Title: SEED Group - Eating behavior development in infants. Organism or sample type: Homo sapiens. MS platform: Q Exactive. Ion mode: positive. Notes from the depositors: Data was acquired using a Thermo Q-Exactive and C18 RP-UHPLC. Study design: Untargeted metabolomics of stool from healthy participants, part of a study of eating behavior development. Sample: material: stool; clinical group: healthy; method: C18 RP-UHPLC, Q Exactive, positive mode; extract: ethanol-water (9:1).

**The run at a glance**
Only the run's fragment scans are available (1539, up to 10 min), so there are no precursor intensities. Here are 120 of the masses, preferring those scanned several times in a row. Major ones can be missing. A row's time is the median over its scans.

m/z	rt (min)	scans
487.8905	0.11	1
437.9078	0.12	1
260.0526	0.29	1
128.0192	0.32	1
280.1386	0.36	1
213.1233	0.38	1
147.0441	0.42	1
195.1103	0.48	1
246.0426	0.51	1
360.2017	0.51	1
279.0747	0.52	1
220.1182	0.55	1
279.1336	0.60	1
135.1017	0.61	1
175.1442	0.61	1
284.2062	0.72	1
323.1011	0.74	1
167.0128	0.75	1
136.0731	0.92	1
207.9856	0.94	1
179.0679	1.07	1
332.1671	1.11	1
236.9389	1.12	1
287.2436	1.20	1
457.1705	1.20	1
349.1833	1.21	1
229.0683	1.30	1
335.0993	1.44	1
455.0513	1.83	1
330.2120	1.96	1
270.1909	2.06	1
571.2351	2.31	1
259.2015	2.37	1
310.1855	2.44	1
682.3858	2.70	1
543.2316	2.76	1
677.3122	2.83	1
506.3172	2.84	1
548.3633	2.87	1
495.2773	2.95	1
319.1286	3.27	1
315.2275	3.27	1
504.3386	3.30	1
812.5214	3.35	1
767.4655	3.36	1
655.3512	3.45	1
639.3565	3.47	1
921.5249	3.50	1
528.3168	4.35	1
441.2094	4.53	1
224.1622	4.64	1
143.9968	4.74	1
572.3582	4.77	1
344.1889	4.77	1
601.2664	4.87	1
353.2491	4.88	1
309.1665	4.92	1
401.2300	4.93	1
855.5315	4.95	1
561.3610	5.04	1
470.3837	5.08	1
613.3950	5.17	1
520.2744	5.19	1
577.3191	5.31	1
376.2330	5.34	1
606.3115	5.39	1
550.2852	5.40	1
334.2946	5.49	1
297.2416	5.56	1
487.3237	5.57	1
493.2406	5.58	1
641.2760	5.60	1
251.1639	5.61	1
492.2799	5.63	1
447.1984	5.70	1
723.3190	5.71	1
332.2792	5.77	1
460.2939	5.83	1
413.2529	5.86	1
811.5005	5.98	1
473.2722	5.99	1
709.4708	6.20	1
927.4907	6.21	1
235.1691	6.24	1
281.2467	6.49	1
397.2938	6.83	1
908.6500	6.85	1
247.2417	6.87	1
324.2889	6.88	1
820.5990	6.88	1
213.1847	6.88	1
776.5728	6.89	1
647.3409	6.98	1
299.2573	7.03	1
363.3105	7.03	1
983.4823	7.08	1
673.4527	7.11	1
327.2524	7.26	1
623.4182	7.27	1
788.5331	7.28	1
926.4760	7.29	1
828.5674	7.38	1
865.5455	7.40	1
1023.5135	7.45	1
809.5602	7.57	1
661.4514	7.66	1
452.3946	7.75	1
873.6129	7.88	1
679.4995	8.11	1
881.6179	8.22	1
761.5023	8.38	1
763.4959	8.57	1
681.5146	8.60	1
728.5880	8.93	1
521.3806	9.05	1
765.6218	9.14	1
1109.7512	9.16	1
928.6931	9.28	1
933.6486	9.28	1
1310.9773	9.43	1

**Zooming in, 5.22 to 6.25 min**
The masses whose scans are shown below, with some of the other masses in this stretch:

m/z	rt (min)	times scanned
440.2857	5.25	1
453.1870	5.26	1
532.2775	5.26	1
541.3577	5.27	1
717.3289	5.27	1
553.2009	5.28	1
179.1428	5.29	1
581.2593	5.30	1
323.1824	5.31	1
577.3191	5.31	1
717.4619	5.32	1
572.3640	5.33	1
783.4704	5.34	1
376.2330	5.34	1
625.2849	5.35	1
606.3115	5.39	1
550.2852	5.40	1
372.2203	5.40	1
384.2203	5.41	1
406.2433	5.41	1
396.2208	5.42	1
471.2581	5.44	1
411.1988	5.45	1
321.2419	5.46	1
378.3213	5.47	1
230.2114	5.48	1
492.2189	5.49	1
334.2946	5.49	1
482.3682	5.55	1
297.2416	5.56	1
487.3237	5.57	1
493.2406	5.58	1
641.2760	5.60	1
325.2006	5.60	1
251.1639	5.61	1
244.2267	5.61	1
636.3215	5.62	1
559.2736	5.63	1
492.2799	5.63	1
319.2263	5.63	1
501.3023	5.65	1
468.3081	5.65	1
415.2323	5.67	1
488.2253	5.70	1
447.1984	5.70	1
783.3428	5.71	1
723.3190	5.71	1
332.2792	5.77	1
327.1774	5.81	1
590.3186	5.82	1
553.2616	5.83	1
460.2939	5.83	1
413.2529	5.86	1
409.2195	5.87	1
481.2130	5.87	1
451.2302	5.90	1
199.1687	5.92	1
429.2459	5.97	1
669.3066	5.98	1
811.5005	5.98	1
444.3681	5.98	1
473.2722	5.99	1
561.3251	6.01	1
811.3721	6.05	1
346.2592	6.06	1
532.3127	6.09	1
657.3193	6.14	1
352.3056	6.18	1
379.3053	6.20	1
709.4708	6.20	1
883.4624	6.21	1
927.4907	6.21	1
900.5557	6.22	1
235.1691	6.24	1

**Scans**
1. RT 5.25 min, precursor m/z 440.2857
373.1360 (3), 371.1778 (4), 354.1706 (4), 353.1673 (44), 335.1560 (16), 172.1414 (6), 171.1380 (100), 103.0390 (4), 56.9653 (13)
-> Likely formula C20H38O9 ([M+NH4]+, ion C20H42NO9+).
Ranked candidates for C20H38O9 [M+NH4]+: CCCCCCCC(=O)OCCOCCOCCOCCOCCOCC(=O)O: 48%; CCCCC(CC)C(=O)OCCOCCOCCOCCOCCOCC(=O)O: 14%; none of these: 38%
Peaks: 171.1380 C10H19O2+

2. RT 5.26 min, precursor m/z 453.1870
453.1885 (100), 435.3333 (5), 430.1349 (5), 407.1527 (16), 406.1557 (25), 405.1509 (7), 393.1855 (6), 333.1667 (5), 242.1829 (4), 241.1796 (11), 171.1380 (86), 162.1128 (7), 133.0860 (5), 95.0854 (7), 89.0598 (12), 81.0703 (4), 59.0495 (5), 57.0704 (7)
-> Ion formula probably C24H30NaO7+. This ion alone may not settle the call.
Peaks: 453.1885 C24H30NaO7+ precursor; 333.1667 C17H26NaO5+; 241.1796 C14H25O3+; 171.1380 C10H19O2+; 95.0854 C7H11+; 81.0703 C6H9+; 59.0495 C3H7O+; 57.0704 C4H9+

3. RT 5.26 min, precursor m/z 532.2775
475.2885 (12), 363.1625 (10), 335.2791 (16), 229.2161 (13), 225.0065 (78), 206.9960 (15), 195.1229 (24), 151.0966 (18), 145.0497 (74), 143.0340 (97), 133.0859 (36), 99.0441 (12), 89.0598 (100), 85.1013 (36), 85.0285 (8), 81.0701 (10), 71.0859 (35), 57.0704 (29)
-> Likely formula C22H42O11S ([M+NH4]+, ion C22H46NO11S+).
Peaks: 335.2791 C18H39O5+; 229.2161 C14H29O2+; 225.0065 C6H9O7S+; 206.9960 C6H7O6S+; 195.1229 C8H19O5+; 151.0966 C6H15O4+; 145.0497 C6H9O4+; 143.0340 C6H7O4+; 99.0441 C5H7O2+; 89.0598 C4H9O2+; 85.1013 C6H13+; 85.0285 C4H5O2+; 81.0701 C6H9+; 71.0859 C5H11+; 57.0704 C4H9+

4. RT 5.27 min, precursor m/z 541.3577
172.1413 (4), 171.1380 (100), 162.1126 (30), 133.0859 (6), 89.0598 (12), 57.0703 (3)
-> [M+H]+ of C26H52O11; best candidate, uncertain: CCCCCCCC(=O)OCCOCCOCCOCCOCCOCCOCCOCCOCCO. Class: Fatty Acyls.
Ranked candidates for C26H52O11 [M+H]+: CCCCCCCC(=O)OCCOCCOCCOCCOCCOCCOCCOCCOCCO: 61%; none of these: 39%
Peaks: 171.1380 C10H19O2+; 89.0598 C4H9O2+

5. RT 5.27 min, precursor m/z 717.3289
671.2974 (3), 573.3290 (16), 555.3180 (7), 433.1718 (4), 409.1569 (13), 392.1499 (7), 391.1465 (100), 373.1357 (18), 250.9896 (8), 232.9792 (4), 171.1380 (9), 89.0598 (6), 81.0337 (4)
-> By mass alone: 171.1380 C10H19O2+, 89.0598 C4H9O2+.

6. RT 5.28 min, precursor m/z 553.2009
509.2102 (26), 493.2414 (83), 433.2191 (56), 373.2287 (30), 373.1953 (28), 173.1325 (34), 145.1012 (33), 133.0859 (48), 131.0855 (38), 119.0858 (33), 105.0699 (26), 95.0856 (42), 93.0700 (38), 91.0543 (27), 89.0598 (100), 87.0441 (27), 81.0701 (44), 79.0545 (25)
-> Mass differences fit CO2 to 509.2102. By mass alone: 173.1325 C13H17+, 145.1012 C11H13+, 131.0855 C10H11+, 119.0858 C9H11+, 105.0699 C8H9+, 95.0856 C7H11+, 93.0700 C7H9+, 91.0543 C7H7+, 89.0598 C4H9O2+, 87.0441 C4H7O2+, 81.0701 C6H9+, 79.0545 C6H7+.

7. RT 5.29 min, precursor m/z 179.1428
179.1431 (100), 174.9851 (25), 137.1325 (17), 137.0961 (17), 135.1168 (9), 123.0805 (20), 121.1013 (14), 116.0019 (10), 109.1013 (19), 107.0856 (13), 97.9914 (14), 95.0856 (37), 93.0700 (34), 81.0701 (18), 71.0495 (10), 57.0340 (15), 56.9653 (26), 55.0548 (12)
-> The ion is C12H19O+.
Peaks: 179.1431 C12H19O+ precursor; 137.1325 C10H17+; 137.0961 C9H13O+; 135.1168 C10H15+; 123.0805 C8H11O+; 121.1013 C9H13+; 109.1013 C8H13+; 107.0856 C8H11+; 95.0856 C7H11+; 93.0700 C7H9+; 81.0701 C6H9+; 71.0495 C4H7O+; 57.0340 C3H5O+; 55.0548 C4H7+

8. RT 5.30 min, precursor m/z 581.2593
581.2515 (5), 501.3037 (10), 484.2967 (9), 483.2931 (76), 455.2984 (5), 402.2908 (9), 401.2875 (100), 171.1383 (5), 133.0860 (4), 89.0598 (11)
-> Ion formula probably C24H46NaO12S+.
Peaks: 501.3037 C24H46NaO9+; 483.2931 C24H44NaO8+; 455.2984 C23H44NaO7+; 401.2875 C20H42NaO6+; 171.1383 C10H19O2+; 89.0598 C4H9O2+

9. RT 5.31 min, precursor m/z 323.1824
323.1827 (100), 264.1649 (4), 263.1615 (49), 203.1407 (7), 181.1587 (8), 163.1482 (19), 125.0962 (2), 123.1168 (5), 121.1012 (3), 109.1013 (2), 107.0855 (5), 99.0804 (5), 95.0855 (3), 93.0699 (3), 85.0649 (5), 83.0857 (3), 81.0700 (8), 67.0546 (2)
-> Likely formula C16H28O5 ([M+Na]+, ion C16H28NaO5+).
Peaks: 323.1827 C16H28NaO5+ precursor; 263.1615 C14H24NaO3+; 203.1407 C12H20NaO+; 181.1587 C12H21O+; 163.1482 C12H19+; 125.0962 C8H13O+; 123.1168 C9H15+; 121.1012 C9H13+; 107.0855 C8H11+; 99.0804 C6H11O+; 95.0855 C7H11+; 93.0699 C7H9+; 85.0649 C5H9O+; 83.0857 C6H11+; 81.0700 C6H9+; 67.0546 C5H7+

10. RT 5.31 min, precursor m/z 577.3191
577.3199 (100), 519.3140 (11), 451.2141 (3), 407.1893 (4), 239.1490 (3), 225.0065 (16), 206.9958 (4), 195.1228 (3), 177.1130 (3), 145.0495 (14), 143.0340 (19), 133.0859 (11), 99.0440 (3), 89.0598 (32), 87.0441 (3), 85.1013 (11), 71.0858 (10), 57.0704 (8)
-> Likely formula C26H50O12 ([M+Na]+, ion C26H50NaO12+).
Ranked candidates for C26H50O12 [M+Na]+: CCCCCCCC(=O)OCCOCCOCCOCCOCCOCCOCCOCCOCC(=O)O: 33%; CCCCC(CC)C(=O)OCCOCCOCCOCCOCCOCCOCCOCCOCC(=O)O: 19%; none of these: 48%
Peaks: 577.3199 C26H50NaO12+ precursor; 519.3140 C24H48NaO10+; 451.2141 C18H36NaO11+; 407.1893 C16H32NaO10+; 239.1490 C10H23O6+; 195.1228 C8H19O5+; 177.1130 C8H17O4+; 145.0495 C6H9O4+; 143.0340 C6H7O4+; 99.0440 C5H7O2+; 89.0598 C4H9O2+; 87.0441 C4H7O2+; 85.1013 C6H13+; 71.0858 C5H11+; 57.0704 C4H9+

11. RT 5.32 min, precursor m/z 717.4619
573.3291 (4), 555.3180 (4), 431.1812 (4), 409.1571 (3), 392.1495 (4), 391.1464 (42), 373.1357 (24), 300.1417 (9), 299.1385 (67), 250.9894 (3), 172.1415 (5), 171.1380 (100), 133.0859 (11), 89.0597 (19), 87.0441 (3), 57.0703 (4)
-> Likely formula C34H68O15 ([M+H]+, ion C34H69O15+). Class: Fatty Acyls.
Peaks: 391.1464 C13H27O13+; 373.1357 C13H25O12+; 171.1380 C10H19O2+; 89.0597 C4H9O2+; 57.0703 C4H9+

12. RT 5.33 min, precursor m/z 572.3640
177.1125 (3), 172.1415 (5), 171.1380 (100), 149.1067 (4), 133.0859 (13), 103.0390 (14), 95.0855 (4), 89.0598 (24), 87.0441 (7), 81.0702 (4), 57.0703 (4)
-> Appears at about the same time as scan 10, and together they fit one molecule, C26H50O12, as [M+Na]+ there and [M+NH4]+ here. So this ion is probably C26H54NO12+.
Ranked candidates for C26H50O12 [M+NH4]+: CCCCCCCC(=O)OCCOCCOCCOCCOCCOCCOCCOCCOCC(=O)O: 46%; CCCCC(CC)C(=O)OCCOCCOCCOCCOCCOCCOCCOCCOCC(=O)O: 10%; none of these: 44%
Peaks: 171.1380 C10H19O2+; 103.0390 C4H7O3+; 95.0855 C7H11+; 89.0598 C4H9O2+; 87.0441 C4H7O2+; 57.0703 C4H9+

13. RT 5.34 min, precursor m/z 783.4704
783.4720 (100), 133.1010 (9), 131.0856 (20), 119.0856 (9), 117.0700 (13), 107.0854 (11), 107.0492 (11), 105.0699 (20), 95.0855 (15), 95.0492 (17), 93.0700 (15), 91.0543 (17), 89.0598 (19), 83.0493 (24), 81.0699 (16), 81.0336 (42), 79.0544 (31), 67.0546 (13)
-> [M+Na]+ of C36H72O16; best candidate, uncertain: CCCCCCCC(=O)OCCOCCOCCOCCOCCOCCOCCOCCOCCOCCOCCOCCOCCOCCO. This ion alone may not settle the call.
Peaks: 783.4720 C36H72NaO16+ precursor; 131.0856 C10H11+; 119.0856 C9H11+; 117.0700 C9H9+; 107.0854 C8H11+; 107.0492 C7H7O+; 105.0699 C8H9+; 95.0855 C7H11+; 95.0492 C6H7O+; 93.0700 C7H9+; 91.0543 C7H7+; 89.0598 C4H9O2+; 83.0493 C5H7O+; 81.0699 C6H9+; 81.0336 C5H5O+; 79.0544 C6H7+; 67.0546 C5H7+

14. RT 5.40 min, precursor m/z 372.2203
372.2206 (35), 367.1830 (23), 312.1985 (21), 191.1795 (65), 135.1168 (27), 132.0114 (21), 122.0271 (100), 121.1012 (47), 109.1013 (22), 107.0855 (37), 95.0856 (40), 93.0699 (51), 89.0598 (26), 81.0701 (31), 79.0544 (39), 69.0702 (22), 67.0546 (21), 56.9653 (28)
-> Likely formula C19H33NO4S ([M+H]+, ion C19H34NO4S+).
Ranked candidates for C19H33NO4S [M+H]+: CCCCCCCCCC=CC=CC(CC(=O)O)SCC(N)C(=O)O (in silico): 10%; none of these: 90%
Peaks: 372.2206 C19H34NO4S+ precursor; 312.1985 C17H30NO2S+; 191.1795 C14H23+; 135.1168 C10H15+; 132.0114 C4H6NO2S+; 122.0271 C3H8NO2S+; 121.1012 C9H13+; 109.1013 C8H13+; 107.0855 C8H11+; 95.0856 C7H11+; 93.0699 C7H9+; 81.0701 C6H9+; 79.0544 C6H7+; 69.0702 C5H9+; 67.0546 C5H7+

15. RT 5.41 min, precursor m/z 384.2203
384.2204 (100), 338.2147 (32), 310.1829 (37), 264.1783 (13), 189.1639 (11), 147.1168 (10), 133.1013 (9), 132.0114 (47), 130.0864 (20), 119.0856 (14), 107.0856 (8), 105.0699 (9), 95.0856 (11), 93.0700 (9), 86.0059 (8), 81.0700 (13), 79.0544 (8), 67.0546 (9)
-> Likely formula C20H33NO4S ([M+H]+, ion C20H34NO4S+).
Peaks: 384.2204 C20H34NO4S+ precursor; 338.2147 C19H32NO2S+; 310.1829 C17H28NO2S+; 264.1783 C16H26NS+; 189.1639 C14H21+; 147.1168 C11H15+; 132.0114 C4H6NO2S+; 130.0864 C6H12NO2+; 119.0856 C9H11+; 107.0856 C8H11+; 105.0699 C8H9+; 95.0856 C7H11+; 93.0700 C7H9+; 86.0059 C3H4NS+; 81.0700 C6H9+; 79.0544 C6H7+; 67.0546 C5H7+

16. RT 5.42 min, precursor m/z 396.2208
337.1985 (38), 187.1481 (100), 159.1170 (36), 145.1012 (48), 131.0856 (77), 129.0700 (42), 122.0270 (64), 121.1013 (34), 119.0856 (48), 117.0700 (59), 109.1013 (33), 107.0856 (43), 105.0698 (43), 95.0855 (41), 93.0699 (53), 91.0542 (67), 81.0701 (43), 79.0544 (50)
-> Likely formula C21H33NO4S ([M+H]+, ion C21H34NO4S+). This scan alone may not settle the call.
Peaks: 187.1481 C14H19+; 159.1170 C12H15+; 145.1012 C11H13+; 131.0856 C10H11+; 129.0700 C10H9+; 122.0270 C3H8NO2S+; 121.1013 C9H13+; 119.0856 C9H11+; 117.0700 C9H9+; 109.1013 C8H13+; 107.0856 C8H11+; 105.0698 C8H9+; 95.0855 C7H11+; 93.0699 C7H9+; 91.0542 C7H7+; 81.0701 C6H9+; 79.0544 C6H7+

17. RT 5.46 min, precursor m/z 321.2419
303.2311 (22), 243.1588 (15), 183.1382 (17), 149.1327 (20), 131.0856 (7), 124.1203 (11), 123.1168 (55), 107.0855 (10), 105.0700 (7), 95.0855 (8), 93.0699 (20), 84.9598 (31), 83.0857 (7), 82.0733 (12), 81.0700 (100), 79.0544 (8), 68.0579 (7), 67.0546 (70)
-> The ion is C20H33O3+.
Peaks: 303.2311 C20H31O2+; 183.1382 C11H19O2+; 149.1327 C11H17+; 131.0856 C10H11+; 123.1168 C9H15+; 107.0855 C8H11+; 105.0700 C8H9+; 95.0855 C7H11+; 93.0699 C7H9+; 83.0857 C6H11+; 81.0700 C6H9+; 79.0544 C6H7+; 67.0546 C5H7+

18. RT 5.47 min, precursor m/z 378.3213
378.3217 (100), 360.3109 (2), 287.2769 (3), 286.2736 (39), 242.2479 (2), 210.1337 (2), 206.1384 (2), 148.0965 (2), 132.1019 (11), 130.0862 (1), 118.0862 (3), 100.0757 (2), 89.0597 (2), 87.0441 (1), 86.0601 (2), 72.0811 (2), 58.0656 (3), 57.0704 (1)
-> The ion is C20H44NO5+.
Peaks: 378.3217 C20H44NO5+ precursor; 360.3109 C20H42NO4+; 286.2736 C17H36NO2+; 242.2479 C15H32NO+; 210.1337 C8H20NO5+; 206.1384 C9H20NO4+; 132.1019 C6H14NO2+; 118.0862 C5H12NO2+; 100.0757 C5H10NO+; 86.0601 C4H8NO+; 58.0656 C3H8N+

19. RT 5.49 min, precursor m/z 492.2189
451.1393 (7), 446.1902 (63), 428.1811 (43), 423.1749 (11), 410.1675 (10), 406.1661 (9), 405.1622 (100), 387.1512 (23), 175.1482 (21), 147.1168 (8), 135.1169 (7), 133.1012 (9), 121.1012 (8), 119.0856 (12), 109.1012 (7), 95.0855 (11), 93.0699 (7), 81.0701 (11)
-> By mass alone: 147.1168 C11H15+, 135.1169 C10H15+, 121.1012 C9H13+, 119.0856 C9H11+, 109.1012 C8H13+, 95.0855 C7H11+, 93.0699 C7H9+, 81.0701 C6H9+.

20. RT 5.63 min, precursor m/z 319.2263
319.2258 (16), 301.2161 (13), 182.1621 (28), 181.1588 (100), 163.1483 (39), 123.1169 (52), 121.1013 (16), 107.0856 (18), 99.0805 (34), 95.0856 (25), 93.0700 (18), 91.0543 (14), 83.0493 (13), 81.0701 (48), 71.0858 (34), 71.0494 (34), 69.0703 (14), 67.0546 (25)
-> The ion is C20H31O3+.
Peaks: 319.2258 C20H31O3+ precursor; 301.2161 C20H29O2+; 181.1588 C12H21O+; 163.1483 C12H19+; 123.1169 C9H15+; 121.1013 C9H13+; 107.0856 C8H11+; 99.0805 C6H11O+; 95.0856 C7H11+; 93.0700 C7H9+; 91.0543 C7H7+; 83.0493 C5H7O+; 81.0701 C6H9+; 71.0858 C5H11+; 71.0494 C4H7O+; 69.0703 C5H9+; 67.0546 C5H7+

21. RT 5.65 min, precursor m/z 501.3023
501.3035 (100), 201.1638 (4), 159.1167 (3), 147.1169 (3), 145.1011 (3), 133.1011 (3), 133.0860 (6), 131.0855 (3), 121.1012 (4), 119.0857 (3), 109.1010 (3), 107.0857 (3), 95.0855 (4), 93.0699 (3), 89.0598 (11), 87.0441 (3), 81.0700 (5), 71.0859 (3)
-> By mass alone: 159.1167 C12H15+, 147.1169 C11H15+, 145.1011 C11H13+, 131.0855 C10H11+, 121.1012 C9H13+, 119.0857 C9H11+, 109.1010 C8H13+, 107.0857 C8H11+, 95.0855 C7H11+, 93.0699 C7H9+, 89.0598 C4H9O2+, 87.0441 C4H7O2+, 81.0700 C6H9+, 71.0859 C5H11+. Candidate ion formulas, none certain: C24H46NaO9+, score 0.18.

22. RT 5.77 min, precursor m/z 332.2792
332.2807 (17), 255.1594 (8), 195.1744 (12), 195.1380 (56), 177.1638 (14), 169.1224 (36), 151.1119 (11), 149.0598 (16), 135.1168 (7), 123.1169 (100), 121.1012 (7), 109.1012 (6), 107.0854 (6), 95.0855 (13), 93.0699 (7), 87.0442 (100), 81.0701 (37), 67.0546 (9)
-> Ion formula probably C18H38NO4+. This spectrum alone may not be enough to confirm it.
Peaks: 332.2807 C18H38NO4+ precursor; 177.1638 C13H21+; 169.1224 C10H17O2+; 151.1119 C10H15O+; 135.1168 C10H15+; 123.1169 C9H15+; 121.1012 C9H13+; 109.1012 C8H13+; 107.0854 C8H11+; 95.0855 C7H11+; 93.0699 C7H9+; 87.0442 C4H7O2+; 81.0701 C6H9+; 67.0546 C5H7+

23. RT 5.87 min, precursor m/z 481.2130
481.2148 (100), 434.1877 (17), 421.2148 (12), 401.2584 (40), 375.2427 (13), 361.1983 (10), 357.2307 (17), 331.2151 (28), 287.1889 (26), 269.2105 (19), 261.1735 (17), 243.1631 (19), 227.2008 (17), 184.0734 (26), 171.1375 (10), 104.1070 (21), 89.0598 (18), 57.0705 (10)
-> By mass alone: 104.1070 C5H14NO+, 89.0598 C4H9O2+, 57.0705 C4H9+.

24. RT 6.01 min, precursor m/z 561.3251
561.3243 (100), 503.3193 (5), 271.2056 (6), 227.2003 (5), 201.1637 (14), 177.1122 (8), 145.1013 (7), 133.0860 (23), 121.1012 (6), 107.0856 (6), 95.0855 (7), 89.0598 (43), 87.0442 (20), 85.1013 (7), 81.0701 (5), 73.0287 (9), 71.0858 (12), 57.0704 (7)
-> Likely formula C26H50O11 ([M+Na]+, ion C26H50NaO11+).
Ranked candidates for C26H50O11 [M+Na]+: CCCCCCCCCC(=O)OCCOCCOCCOCCOCCOCCOCCOCC(=O)O: 49%; none of these: 51%
Peaks: 561.3243 C26H50NaO11+ precursor; 503.3193 C24H48NaO9+; 271.2056 C19H27O+; 227.2003 C14H27O2+; 201.1637 C15H21+; 177.1122 C8H17O4+; 145.1013 C11H13+; 121.1012 C9H13+; 107.0856 C8H11+; 95.0855 C7H11+; 89.0598 C4H9O2+; 87.0442 C4H7O2+; 85.1013 C6H13+; 81.0701 C6H9+; 73.0287 C3H5O2+; 71.0858 C5H11+; 57.0704 C4H9+

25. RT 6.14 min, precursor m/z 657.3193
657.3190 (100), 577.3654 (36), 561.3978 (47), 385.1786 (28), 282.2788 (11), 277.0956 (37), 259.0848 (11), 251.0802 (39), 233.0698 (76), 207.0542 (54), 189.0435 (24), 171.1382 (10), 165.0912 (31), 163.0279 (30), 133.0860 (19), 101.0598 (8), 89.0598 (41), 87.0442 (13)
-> By mass alone: 171.1382 C10H19O2+, 101.0598 C5H9O2+, 89.0598 C4H9O2+, 87.0442 C4H7O2+.

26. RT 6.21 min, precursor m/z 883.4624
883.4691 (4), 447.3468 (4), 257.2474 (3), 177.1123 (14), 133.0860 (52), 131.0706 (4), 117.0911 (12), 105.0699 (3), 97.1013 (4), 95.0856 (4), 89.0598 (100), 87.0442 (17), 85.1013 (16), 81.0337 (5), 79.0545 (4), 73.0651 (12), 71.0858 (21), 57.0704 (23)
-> By mass alone: 117.0911 C6H13O2+, 89.0598 C4H9O2+, 87.0442 C4H7O2+, 85.1013 C6H13+, 73.0651 C4H9O+, 71.0858 C5H11+, 57.0704 C4H9+.

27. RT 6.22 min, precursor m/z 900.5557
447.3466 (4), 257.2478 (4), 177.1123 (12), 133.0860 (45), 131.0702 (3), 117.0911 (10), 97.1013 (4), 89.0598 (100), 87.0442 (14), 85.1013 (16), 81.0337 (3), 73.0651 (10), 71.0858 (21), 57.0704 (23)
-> Likely formula C40H82O18S ([M+NH4]+, ion C40H86NO18S+).
Ranked candidates for C40H82O18S [M+NH4]+: CCCCCCCCCCCCOCCOCCOCCOCCOCCOCCOCCOCCOCCOCCOCCOCCOCCOCCOS(=O)(=O)O: 53%; none of these: 47%
Peaks: 177.1123 C8H17O4+; 117.0911 C6H13O2+; 89.0598 C4H9O2+; 87.0442 C4H7O2+; 85.1013 C6H13+; 73.0651 C4H9O+; 71.0858 C5H11+; 57.0704 C4H9+

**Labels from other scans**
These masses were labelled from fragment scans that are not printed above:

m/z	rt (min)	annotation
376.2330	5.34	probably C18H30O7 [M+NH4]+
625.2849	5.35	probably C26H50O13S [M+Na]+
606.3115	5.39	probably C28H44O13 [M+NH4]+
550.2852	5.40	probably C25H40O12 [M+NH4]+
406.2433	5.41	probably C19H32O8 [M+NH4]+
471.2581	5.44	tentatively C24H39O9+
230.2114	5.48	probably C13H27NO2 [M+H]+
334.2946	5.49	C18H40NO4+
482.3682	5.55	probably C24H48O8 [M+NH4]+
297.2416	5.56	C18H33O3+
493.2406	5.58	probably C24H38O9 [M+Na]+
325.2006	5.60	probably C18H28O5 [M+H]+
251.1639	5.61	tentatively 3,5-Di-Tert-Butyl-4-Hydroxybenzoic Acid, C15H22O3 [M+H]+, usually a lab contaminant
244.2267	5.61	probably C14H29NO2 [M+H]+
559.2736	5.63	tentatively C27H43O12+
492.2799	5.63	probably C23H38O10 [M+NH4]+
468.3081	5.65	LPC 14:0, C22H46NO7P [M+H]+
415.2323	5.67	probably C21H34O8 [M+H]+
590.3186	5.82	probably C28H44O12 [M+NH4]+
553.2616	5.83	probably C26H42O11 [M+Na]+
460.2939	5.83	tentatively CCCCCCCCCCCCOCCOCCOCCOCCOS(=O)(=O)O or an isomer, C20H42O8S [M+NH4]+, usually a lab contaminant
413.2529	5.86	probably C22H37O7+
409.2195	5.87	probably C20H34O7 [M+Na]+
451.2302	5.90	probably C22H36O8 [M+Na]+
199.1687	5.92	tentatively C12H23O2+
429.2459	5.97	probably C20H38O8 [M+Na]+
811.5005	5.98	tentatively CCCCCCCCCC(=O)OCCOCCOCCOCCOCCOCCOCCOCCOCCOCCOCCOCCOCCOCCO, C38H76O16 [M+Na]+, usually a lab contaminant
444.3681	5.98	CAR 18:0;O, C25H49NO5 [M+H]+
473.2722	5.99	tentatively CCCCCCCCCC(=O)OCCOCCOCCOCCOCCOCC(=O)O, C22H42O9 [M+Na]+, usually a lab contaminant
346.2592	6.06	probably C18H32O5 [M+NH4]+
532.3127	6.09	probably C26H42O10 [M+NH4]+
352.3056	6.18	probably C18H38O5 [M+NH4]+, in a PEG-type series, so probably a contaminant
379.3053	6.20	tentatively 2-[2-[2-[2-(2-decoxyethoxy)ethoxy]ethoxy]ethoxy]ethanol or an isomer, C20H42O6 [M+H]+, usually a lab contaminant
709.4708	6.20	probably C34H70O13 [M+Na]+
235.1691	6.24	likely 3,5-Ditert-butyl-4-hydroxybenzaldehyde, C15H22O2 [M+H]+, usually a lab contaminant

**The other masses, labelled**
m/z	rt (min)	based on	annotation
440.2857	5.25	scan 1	probably C20H38O9 [M+NH4]+
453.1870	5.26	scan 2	tentatively C24H30NaO7+
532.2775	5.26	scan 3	probably C22H42O11S [M+NH4]+
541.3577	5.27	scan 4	tentatively CCCCCCCC(=O)OCCOCCOCCOCCOCCOCCOCCOCCOCCO, C26H52O11 [M+H]+, usually a lab contaminant
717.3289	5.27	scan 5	unassigned
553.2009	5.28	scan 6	unassigned
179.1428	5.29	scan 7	C12H19O+
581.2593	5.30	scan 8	tentatively C24H46NaO12S+
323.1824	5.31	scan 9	probably C16H28O5 [M+Na]+
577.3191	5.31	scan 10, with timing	probably [M+Na]+ of the molecule that gives 572.3640 (C26H50O12)
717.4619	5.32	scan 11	probably C34H68O15 [M+H]+
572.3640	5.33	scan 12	probably C26H50O12 [M+NH4]+
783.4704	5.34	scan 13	tentatively CCCCCCCC(=O)OCCOCCOCCOCCOCCOCCOCCOCCOCCOCCOCCOCCOCCOCCO, C36H72O16 [M+Na]+, usually a lab contaminant
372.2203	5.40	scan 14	probably C19H33NO4S [M+H]+
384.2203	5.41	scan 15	probably C20H33NO4S [M+H]+
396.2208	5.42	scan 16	probably C21H33NO4S [M+H]+
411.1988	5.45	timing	probably [M+Na]+ of the molecule that gives 406.2433 (C19H32O8)
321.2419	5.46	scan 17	C20H33O3+
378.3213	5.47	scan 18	C20H44NO5+
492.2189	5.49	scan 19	unassigned
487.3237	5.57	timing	probably [M+Na]+ of the molecule that gives 482.3682 (C24H48O8)
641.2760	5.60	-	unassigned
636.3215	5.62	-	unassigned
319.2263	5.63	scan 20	C20H31O3+
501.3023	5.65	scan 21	unassigned
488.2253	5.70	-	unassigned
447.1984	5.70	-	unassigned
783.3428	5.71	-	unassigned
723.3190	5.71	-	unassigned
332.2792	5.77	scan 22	tentatively C18H38NO4+
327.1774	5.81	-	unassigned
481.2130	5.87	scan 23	unassigned
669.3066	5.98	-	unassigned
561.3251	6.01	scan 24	probably C26H50O11 [M+Na]+
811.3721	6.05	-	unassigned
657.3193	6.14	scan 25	unassigned
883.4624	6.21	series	likely an ethoxylated polymer, one of a series 44.026 Da apart in neutral mass
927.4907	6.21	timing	probably [M+2Na-H]+ of the molecule that gives 900.5557 (C40H82O18S)
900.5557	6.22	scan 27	probably C40H82O18S [M+NH4]+

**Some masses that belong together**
- At 5.33 min, 2 masses probably come from one molecule, C26H50O12: 572.3640 [M+NH4]+ and 577.3191 [M+Na]+.
- At 5.41 min, 2 masses probably come from one molecule, C19H32O8: 406.2433 [M+NH4]+ and 411.1988 [M+Na]+.
- At 5.55 min, 2 masses probably come from one molecule, C24H48O8: 482.3682 [M+NH4]+ and 487.3237 [M+Na]+.
- At 6.22 min, 2 masses probably come from one molecule, C40H82O18S: 900.5557 [M+NH4]+ and 927.4907 [M+2Na-H]+.